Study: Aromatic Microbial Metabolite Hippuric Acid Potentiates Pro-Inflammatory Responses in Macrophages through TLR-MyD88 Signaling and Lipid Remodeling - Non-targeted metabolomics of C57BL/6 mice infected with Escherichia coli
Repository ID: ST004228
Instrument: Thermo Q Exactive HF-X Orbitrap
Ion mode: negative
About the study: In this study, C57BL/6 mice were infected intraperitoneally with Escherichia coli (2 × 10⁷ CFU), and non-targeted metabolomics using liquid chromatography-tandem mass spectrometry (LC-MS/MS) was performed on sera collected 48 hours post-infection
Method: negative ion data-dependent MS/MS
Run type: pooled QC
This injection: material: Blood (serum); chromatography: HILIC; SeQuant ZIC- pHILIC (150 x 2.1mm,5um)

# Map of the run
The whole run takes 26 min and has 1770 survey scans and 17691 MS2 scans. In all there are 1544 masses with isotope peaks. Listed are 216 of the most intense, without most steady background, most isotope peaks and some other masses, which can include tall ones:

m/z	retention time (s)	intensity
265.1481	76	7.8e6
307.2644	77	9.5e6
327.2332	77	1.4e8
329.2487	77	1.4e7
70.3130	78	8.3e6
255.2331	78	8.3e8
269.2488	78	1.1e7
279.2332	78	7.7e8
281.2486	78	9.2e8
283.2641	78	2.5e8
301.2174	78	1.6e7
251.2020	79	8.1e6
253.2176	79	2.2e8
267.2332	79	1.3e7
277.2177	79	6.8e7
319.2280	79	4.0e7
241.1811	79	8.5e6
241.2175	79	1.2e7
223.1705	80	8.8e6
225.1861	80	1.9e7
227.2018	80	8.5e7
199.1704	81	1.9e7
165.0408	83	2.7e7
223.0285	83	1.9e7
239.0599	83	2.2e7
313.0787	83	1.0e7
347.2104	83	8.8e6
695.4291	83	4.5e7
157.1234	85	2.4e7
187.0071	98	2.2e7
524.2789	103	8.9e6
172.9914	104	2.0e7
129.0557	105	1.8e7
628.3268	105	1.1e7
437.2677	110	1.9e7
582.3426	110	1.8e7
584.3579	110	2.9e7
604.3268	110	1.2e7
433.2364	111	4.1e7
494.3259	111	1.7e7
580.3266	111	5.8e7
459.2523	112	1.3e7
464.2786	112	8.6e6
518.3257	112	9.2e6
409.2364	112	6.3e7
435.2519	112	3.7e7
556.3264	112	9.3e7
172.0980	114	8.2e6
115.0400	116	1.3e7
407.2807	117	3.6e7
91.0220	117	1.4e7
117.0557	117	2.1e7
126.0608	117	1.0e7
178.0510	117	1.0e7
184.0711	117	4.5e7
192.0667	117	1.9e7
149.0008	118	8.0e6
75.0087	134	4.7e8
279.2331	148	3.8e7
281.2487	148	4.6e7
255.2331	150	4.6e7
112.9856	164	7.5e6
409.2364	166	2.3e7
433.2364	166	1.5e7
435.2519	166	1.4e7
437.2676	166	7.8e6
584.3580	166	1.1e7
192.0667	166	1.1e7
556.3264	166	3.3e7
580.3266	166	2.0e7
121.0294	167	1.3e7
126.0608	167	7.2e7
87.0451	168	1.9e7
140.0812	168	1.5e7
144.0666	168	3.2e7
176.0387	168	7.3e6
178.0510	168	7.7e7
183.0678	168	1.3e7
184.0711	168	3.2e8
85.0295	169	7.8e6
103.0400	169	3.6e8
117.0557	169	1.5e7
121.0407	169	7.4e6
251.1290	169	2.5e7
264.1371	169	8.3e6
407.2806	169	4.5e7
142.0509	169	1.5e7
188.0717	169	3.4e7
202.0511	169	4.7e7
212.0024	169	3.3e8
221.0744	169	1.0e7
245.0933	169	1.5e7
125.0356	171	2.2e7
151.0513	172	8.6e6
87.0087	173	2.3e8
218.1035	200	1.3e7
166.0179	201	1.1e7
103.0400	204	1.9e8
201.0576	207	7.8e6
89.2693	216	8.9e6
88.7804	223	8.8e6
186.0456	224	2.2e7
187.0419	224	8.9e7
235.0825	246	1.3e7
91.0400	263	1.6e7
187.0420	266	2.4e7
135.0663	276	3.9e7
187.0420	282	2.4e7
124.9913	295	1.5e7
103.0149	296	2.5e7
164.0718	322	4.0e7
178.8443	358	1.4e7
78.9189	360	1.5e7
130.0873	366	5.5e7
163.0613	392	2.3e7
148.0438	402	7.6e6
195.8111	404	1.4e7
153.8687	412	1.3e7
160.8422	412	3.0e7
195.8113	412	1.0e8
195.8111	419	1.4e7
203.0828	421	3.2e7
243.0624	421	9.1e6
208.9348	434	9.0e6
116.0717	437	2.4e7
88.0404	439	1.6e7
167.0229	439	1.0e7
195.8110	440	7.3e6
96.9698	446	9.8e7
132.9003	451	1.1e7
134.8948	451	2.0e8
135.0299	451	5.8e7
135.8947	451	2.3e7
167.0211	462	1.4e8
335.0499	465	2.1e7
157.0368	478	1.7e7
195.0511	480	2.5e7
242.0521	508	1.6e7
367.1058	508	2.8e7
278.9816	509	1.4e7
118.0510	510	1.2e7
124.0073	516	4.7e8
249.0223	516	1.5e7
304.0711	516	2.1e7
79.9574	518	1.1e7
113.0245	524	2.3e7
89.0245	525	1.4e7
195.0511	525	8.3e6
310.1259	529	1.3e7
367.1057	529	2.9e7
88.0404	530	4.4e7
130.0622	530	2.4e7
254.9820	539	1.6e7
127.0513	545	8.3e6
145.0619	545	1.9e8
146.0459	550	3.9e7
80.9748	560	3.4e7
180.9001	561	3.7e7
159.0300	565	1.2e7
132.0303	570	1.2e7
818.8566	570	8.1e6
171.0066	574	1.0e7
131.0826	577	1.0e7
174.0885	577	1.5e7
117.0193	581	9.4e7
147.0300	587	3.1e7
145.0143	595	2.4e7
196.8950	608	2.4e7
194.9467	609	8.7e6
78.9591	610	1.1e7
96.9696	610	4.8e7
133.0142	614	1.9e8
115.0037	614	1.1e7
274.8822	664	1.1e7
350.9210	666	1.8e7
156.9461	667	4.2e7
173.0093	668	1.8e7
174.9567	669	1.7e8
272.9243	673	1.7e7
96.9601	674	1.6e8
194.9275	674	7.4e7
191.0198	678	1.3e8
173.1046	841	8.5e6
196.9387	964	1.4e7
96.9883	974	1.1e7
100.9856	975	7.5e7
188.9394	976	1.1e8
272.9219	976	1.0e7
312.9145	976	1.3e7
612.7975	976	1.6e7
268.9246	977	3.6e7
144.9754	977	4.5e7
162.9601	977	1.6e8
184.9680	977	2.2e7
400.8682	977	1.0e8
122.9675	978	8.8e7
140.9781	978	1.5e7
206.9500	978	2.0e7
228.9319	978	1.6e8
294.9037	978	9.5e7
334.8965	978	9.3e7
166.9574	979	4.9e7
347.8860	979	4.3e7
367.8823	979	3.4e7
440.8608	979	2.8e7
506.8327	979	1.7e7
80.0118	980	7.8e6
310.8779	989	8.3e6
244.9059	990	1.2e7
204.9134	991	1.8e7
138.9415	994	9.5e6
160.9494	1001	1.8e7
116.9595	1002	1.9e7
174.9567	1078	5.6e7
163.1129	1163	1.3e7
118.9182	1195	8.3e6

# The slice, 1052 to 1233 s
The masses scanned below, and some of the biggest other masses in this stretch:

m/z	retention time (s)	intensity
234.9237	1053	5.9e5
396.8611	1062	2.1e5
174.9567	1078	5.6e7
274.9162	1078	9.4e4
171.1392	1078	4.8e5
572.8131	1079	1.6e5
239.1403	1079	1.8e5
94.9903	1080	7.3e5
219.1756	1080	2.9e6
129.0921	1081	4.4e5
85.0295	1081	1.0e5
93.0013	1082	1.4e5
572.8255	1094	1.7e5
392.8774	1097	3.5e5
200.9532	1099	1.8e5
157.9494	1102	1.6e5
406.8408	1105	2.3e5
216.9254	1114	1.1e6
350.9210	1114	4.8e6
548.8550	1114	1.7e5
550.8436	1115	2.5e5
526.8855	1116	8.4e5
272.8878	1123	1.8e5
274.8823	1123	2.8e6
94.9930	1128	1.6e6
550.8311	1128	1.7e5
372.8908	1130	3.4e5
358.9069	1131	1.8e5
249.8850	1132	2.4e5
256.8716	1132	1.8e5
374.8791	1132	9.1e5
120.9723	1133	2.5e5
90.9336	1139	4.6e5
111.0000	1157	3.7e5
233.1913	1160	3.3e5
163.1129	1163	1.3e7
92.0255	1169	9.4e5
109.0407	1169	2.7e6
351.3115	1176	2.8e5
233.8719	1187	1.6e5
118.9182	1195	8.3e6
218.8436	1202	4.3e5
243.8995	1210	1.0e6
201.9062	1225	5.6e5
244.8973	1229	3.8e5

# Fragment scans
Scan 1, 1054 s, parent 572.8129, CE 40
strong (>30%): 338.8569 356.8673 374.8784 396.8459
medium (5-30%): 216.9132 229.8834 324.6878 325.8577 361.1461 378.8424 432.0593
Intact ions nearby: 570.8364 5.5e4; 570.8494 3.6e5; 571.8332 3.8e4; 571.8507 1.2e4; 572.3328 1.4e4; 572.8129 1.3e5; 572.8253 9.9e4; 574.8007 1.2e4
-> Reads as inorganic or metal-containing ion.

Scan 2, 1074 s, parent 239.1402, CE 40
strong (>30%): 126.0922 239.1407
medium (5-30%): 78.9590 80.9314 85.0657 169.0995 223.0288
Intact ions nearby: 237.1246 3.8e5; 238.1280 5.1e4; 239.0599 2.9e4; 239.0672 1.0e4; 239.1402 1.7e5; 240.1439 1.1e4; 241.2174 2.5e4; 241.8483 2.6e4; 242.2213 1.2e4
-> Tentative composition C12H19N2O3-.
Fragment ions:
239.1407 = C12H19N2O3- precursor
126.0922 = C7H12NO-
85.0657 = C5H9O-

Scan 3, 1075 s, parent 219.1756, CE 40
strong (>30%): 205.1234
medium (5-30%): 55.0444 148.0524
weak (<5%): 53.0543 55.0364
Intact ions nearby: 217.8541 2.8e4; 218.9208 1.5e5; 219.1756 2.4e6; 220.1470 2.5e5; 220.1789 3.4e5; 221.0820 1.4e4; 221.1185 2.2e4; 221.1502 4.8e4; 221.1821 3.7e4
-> Tentative composition C15H23O-. Some main peaks are unassigned, so the spectrum may be mixed.

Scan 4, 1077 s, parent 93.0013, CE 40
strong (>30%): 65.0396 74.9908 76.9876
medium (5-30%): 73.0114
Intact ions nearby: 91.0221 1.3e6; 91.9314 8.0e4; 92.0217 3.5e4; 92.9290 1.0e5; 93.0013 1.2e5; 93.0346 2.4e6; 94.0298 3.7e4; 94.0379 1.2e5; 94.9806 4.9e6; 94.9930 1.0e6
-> Tentative composition C2H5O2S-. This ion alone may not settle the call. The spectrum may be mixed.

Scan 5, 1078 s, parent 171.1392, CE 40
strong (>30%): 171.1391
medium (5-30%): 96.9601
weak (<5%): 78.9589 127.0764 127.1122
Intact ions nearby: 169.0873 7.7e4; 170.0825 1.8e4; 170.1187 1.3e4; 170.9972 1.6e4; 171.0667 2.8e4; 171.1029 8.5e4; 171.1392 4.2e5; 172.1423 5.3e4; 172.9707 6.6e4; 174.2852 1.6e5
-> Ion C10H19O2-, likely [M-H]- of C10H20O2; structure open.

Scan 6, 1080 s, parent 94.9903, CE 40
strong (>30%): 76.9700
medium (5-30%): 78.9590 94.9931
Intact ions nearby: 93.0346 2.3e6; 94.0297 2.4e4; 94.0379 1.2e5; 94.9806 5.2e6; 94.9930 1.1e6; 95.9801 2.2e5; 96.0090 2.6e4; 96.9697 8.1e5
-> Tentative composition CH4O3P-. Some main peaks are unassigned, so the spectrum may be mixed. The spectrum may be mixed.

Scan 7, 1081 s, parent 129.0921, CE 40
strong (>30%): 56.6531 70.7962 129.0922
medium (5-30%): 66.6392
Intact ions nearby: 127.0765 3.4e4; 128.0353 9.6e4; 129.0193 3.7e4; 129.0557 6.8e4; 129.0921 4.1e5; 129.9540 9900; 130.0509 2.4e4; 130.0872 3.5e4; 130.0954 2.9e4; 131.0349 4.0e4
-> Tentative composition C7H13O2-. This scan alone may not settle the call.

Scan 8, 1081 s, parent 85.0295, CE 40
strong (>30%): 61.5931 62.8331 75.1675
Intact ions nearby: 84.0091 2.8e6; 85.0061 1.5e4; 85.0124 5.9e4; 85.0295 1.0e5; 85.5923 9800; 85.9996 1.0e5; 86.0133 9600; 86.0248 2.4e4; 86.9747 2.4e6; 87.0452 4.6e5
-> Composition C4H5O2-; not identified further. May be an in-source fragment. Some main peaks are unassigned, so the spectrum may be mixed.

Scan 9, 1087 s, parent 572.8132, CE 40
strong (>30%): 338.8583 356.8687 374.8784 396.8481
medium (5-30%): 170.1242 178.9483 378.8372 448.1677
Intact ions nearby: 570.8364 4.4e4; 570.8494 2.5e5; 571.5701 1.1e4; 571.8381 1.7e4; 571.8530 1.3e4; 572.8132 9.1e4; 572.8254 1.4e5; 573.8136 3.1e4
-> Reads as inorganic or metal-containing ion. The spectrum may be mixed.

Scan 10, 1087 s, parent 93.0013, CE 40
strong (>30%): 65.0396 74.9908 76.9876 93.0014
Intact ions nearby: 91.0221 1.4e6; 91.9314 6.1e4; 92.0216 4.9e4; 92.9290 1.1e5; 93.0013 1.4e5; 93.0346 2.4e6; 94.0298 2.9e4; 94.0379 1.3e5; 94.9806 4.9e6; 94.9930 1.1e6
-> Tentative composition C2H5O2S-. This ion alone may not settle the call. The spectrum may be mixed.

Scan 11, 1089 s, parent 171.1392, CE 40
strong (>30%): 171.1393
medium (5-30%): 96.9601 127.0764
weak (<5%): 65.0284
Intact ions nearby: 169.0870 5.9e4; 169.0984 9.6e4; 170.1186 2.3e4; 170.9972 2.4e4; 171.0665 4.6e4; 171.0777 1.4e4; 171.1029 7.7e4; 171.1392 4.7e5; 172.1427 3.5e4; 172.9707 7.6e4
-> Ion C10H19O2-, likely [M-H]- of C10H20O2; structure open.
Fragment ions:
171.1393 = C10H19O2- precursor
127.0764 = C7H11O2- (loss of C3H8)

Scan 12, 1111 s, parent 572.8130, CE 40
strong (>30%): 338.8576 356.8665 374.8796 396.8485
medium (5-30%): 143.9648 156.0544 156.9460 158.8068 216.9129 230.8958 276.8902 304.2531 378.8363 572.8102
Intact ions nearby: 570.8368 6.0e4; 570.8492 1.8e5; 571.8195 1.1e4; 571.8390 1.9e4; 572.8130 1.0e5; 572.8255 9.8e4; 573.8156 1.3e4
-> Reads as inorganic or metal-containing ion.

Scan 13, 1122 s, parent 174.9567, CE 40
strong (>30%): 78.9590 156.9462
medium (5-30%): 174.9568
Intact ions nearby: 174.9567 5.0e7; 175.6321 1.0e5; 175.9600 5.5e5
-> Likely Medronic acid, O=P(O)(O)CP(=O)(O)O (CH6O6P2, [M-H]-).
Fragment ions:
174.9568 = CH5O6P2- precursor
156.9462 = CH3O5P2- (loss of H2O)
78.9590 = O3P- metaphosphate
Chance of each structure for CH6O6P2 [M-H]-:
Medronic acid, O=P(O)(O)CP(=O)(O)O (0.81)
not listed (0.19)

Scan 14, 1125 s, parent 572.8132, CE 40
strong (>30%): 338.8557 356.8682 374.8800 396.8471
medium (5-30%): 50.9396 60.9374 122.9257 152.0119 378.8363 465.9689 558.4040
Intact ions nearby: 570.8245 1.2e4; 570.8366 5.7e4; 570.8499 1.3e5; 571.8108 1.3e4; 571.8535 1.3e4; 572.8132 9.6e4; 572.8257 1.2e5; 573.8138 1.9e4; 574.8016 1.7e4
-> Reads as inorganic or metal-containing ion. The spectrum may be mixed.

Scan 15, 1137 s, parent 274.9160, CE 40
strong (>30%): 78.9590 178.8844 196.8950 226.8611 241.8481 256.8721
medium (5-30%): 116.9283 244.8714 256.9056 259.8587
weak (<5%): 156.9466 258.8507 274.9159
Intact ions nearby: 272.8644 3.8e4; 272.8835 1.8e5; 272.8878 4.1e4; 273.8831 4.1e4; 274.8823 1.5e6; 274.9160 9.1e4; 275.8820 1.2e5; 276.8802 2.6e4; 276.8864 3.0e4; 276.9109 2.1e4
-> Reads as inorganic or metal-containing ion. The spectrum may be mixed.

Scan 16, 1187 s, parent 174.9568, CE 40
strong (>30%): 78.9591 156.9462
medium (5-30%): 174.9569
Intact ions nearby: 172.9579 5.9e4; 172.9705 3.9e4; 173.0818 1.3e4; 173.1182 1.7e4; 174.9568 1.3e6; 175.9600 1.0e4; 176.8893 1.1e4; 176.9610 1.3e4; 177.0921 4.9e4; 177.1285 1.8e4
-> Likely Medronic acid, O=P(O)(O)CP(=O)(O)O (CH6O6P2, [M-H]-). Likely class: Organic phosphonic acids and derivatives.
Fragment ions:
174.9569 = CH5O6P2- precursor
156.9462 = CH3O5P2- (loss of H2O)
78.9591 = O3P- metaphosphate
Chance of each structure for CH6O6P2 [M-H]-:
Medronic acid, O=P(O)(O)CP(=O)(O)O (0.81)
not listed (0.19)

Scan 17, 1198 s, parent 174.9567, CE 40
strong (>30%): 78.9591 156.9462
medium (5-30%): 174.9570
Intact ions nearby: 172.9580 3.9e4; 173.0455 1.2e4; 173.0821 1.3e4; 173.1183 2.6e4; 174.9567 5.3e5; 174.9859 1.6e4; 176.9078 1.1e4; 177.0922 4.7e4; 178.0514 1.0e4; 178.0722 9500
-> Likely Medronic acid, O=P(O)(O)CP(=O)(O)O (CH6O6P2, [M-H]-).
Fragment ions:
174.9570 = CH5O6P2- precursor
156.9462 = CH3O5P2- (loss of H2O)
78.9591 = O3P- metaphosphate
Chance of each structure for CH6O6P2 [M-H]-:
Medronic acid, O=P(O)(O)CP(=O)(O)O (0.81)
not listed (0.19)

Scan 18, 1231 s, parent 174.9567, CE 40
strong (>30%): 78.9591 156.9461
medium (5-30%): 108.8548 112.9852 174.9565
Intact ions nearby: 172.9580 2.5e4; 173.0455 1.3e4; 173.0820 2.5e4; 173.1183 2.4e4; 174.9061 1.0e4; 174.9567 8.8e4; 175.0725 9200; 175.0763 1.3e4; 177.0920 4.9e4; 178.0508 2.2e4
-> Likely Medronic acid, O=P(O)(O)CP(=O)(O)O (CH6O6P2, [M-H]-).
Fragment ions:
174.9565 = CH5O6P2- precursor
156.9461 = CH3O5P2- (loss of H2O)
78.9591 = O3P- metaphosphate
Chance of each structure for CH6O6P2 [M-H]-:
Medronic acid, O=P(O)(O)CP(=O)(O)O (0.78)
[hydroxy(hydroxymethyl)phosphoryl]phosphonic acid, O=P(O)(O)P(=O)(O)CO (0.05)
not listed (0.17)

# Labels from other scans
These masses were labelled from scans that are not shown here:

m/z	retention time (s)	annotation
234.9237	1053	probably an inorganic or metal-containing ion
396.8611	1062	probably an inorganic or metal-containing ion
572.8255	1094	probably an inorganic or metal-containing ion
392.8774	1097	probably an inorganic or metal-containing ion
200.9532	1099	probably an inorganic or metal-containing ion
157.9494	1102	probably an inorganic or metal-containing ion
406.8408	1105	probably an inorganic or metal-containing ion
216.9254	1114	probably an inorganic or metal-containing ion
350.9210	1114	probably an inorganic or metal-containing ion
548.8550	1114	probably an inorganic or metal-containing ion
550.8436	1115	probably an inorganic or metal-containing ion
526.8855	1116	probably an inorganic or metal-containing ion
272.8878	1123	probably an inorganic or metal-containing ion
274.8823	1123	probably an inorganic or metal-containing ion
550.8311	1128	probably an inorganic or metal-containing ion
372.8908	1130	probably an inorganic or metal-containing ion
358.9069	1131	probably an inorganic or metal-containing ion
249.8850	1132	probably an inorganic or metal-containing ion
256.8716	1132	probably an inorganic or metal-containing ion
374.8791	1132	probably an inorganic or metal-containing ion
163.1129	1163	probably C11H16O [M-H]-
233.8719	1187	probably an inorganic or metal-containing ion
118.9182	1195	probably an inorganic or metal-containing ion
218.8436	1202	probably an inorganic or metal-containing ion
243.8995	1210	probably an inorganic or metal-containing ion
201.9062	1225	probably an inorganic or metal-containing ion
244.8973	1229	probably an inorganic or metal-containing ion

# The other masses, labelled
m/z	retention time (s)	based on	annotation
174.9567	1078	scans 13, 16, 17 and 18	likely Medronic acid, CH6O6P2 [M-H]-
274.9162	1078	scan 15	probably an inorganic or metal-containing ion
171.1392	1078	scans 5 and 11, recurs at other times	probably C10H20O2 [M-H]- (perhaps background, or a peak's tail)
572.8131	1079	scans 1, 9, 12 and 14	probably an inorganic or metal-containing ion
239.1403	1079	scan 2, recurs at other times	tentatively C12H19N2O3- (perhaps background, or a peak's tail)
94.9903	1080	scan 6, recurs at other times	tentatively CH4O3P- (the spectrum may be mixed) (perhaps background, or a peak's tail)
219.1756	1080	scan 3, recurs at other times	tentatively C15H23O- (the spectrum may be mixed) (perhaps background, or a peak's tail)
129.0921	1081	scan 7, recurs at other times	tentatively C7H13O2- (perhaps background, or a peak's tail)
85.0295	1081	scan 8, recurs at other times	probably C4H5O2- (the spectrum may be mixed) (perhaps background, or a peak's tail)
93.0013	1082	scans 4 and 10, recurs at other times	tentatively C2H5O2S- (the spectrum may be mixed) (perhaps background, or a peak's tail)
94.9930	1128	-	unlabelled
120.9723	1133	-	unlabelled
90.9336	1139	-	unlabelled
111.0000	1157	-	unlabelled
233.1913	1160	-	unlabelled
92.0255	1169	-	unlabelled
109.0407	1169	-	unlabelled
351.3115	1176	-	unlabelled